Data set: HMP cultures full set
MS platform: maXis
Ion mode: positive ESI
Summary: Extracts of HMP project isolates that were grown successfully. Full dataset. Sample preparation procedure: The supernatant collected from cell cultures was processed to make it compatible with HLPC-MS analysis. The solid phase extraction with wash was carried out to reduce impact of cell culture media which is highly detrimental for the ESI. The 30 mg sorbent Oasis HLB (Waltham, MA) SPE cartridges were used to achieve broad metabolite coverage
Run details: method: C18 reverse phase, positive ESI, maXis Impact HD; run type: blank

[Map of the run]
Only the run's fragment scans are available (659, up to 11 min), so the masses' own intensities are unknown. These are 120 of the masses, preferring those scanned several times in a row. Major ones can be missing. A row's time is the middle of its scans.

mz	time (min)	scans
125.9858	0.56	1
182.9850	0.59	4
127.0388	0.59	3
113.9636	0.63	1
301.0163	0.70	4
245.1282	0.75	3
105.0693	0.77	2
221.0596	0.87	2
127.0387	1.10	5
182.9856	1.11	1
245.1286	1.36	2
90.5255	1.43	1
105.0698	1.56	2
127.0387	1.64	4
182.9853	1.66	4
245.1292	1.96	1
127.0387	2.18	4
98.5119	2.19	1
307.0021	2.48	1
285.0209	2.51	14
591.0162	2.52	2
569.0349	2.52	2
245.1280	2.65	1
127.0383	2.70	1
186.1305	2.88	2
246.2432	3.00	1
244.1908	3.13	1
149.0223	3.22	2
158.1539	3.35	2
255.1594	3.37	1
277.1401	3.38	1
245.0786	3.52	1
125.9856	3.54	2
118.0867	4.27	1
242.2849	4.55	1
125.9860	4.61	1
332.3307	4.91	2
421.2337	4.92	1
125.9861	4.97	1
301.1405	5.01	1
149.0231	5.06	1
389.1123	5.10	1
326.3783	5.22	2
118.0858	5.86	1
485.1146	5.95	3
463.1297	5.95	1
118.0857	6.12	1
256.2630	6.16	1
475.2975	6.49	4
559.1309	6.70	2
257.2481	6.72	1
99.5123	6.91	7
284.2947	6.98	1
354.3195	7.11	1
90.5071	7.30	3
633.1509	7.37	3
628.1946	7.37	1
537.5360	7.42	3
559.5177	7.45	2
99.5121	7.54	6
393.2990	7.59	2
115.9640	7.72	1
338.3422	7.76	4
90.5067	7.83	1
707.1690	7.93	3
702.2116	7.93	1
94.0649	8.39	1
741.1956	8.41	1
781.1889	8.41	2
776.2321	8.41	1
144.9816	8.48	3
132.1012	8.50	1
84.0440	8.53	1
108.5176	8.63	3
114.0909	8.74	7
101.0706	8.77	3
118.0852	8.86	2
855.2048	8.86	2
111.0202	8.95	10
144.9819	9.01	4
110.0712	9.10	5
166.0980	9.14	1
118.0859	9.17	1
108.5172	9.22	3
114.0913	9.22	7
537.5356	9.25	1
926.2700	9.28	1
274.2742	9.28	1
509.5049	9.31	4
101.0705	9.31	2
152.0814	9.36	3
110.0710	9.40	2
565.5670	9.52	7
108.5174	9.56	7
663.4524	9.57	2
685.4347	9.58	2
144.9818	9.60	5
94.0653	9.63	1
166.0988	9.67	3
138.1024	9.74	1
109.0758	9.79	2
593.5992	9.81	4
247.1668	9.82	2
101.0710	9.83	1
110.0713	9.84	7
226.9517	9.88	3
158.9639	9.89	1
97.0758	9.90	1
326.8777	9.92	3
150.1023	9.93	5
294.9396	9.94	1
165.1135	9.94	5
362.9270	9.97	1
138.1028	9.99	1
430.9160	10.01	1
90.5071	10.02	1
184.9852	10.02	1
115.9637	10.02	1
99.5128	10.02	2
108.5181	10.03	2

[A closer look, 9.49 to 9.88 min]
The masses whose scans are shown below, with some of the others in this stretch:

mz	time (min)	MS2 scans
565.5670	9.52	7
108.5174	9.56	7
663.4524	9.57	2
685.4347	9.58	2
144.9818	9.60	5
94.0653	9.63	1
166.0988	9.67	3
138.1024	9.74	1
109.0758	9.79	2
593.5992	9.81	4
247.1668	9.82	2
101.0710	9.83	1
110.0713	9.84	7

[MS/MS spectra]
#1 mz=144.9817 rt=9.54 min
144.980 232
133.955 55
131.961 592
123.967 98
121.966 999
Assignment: Reads as inorganic or metal-containing ion.

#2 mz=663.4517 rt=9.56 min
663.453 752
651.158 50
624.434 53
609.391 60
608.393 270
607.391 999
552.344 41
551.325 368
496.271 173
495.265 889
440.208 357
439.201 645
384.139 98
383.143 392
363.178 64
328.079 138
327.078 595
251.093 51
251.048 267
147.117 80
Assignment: [M+H]+ of C42H63O4P. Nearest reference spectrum Tris(2,4-di-tert-butylphenyl)phosphate, CC(C)(C)c1ccc(OP(=O)(Oc2ccc(C(C)(C)C)cc2C(C)(C)C)Oc2ccc(C(C)(C)C)cc2C(C)(C)C)c(C(C)(C)C)c1; the fit is partial, so an isomer is as likely.
Annotated peaks:
663.453 = C42H64O4P+ (precursor)
607.391 = C38H56O4P+ (loss of C4H8)
551.325 = C34H48O4P+ (loss of C8H16)
495.265 = C30H40O4P+ (loss of C12H24)
440.208 = C26H33O4P+•
439.201 = C26H32O4P+
383.143 = C22H24O4P+

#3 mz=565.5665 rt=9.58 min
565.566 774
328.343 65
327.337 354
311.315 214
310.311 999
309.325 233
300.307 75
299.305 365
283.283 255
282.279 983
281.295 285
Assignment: Likely N-[2-(hexadecanoylamino)ethyl]octadecanamide, CCCCCCCCCCCCCCCCCC(=O)NCCNC(=O)CCCCCCCCCCCCCCC or a close isomer (C36H72N2O2, [M+H]+).
Annotated peaks:
565.566 = C36H73N2O2+ (precursor)
327.337 = C20H43N2O+
310.311 = C20H40NO+
309.325 = C20H41N2+
299.305 = C18H39N2O+
282.279 = C18H36NO+
281.295 = C18H37N2+

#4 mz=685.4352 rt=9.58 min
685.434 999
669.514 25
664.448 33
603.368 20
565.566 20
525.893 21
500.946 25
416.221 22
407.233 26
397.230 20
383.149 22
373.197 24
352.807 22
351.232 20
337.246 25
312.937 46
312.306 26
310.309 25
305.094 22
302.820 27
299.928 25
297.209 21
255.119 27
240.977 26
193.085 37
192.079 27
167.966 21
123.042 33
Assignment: Elutes with scan 2, and together they fit one molecule, C42H63O4P, as [M+H]+ there and [M+Na]+ here. That would make the ion C42H63NaO4P+.

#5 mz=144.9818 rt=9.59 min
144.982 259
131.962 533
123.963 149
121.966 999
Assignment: Reads as inorganic or metal-containing ion.

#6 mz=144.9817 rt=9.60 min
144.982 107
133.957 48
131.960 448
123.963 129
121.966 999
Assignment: Reads as inorganic or metal-containing ion.

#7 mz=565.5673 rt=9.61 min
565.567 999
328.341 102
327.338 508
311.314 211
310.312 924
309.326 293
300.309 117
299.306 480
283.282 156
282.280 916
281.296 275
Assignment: Likely N-[2-(hexadecanoylamino)ethyl]octadecanamide, CCCCCCCCCCCCCCCCCC(=O)NCCNC(=O)CCCCCCCCCCCCCCC or a close isomer (C36H72N2O2, [M+H]+).
Annotated peaks:
565.567 = C36H73N2O2+ (precursor)
327.338 = C20H43N2O+
310.312 = C20H40NO+
309.326 = C20H41N2+
299.306 = C18H39N2O+
282.280 = C18H36NO+
281.296 = C18H37N2+

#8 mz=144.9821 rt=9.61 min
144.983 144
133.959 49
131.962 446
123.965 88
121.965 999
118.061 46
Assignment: Reads as inorganic or metal-containing ion.

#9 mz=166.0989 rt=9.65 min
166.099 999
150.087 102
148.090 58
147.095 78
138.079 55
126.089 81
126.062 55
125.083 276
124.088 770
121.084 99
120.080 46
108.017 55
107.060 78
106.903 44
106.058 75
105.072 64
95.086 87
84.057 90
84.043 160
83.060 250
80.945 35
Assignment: Neutral losses: C2H2O to 124.088. Small ions: 107.060 C6H7N2+, 95.086 C7H11+, 83.060 C4H7N2+.

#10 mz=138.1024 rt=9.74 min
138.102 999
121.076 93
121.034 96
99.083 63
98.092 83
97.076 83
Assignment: The ion is C7H12N3+.

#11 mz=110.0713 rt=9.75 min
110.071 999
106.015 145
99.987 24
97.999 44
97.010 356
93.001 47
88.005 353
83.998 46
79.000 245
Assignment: Likely formula C5H7N3 ([M+H]+, ion C5H8N3+).

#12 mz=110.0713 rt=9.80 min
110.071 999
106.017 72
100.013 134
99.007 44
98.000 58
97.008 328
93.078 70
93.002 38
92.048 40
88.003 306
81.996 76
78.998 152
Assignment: The ion is C5H8N3+. A better scan would help confirm this.

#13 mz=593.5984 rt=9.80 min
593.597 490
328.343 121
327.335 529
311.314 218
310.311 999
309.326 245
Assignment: Likely CCCCCCCCCCCCCCCCCC(=O)NCCNC(=O)CCCCCCCCCCCCCCCCC or a close isomer (C38H76N2O2, [M+H]+).
Annotated peaks:
593.597 = C38H77N2O2+ (precursor)
327.335 = C20H43N2O+
310.311 = C20H40NO+
309.326 = C20H41N2+

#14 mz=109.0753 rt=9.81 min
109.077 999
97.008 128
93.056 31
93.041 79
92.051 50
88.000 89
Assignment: Ion formula probably C6H9N2+. A better scan would help confirm this.

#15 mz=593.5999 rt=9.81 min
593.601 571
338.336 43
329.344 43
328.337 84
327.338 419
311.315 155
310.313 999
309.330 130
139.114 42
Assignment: The ion is C38H77N2O2+. A better scan would help confirm this.

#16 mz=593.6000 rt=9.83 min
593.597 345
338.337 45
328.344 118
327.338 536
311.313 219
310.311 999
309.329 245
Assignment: [M+H]+ of C38H76N2O2; a weak lead is CCCCCCCCCCCCCCCCCC(=O)NCCNC(=O)CCCCCCCCCCCCCCCCC or something close to it. A better scan would help confirm this.
Annotated peaks:
593.597 = C38H77N2O2+ (precursor)
327.338 = C20H43N2O+
310.311 = C20H40NO+

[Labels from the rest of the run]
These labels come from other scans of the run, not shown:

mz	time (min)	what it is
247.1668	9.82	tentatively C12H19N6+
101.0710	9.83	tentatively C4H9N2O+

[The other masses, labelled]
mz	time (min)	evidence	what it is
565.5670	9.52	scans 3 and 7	likely N-[2-(hexadecanoylamino)ethyl]octadecanamide or an isomer, C36H72N2O2 [M+H]+, usually a lab contaminant
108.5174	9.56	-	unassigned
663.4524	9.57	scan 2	tentatively Tris(2,4-di-tert-butylphenyl)phosphate or an isomer, C42H63O4P [M+H]+, usually a lab contaminant
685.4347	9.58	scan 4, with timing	probably [M+Na]+ of the molecule that gives 663.4524 (tentatively Tris(2,4-di-tert-butylphenyl)phosphate or an isomer), usually a lab contaminant
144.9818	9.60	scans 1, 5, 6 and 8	probably an inorganic or metal-containing ion
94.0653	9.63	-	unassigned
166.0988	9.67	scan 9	unassigned
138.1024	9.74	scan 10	probably C7H12N3+
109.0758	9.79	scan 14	tentatively C6H9N2+
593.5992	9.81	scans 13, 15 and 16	likely CCCCCCCCCCCCCCCCCC(=O)NCCNC(=O)CCCCCCCCCCCCCCCCC or an isomer, C38H76N2O2 [M+H]+, usually a lab contaminant
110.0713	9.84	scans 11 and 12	probably C5H7N3 [M+H]+

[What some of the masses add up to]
- At 9.57 min, 2 masses probably come from one molecule, tentatively Tris(2,4-di-tert-butylphenyl)phosphate or an isomer (C42H63O4P), usually a lab contaminant: 663.4524 [M+H]+ and 685.4347 [M+Na]+.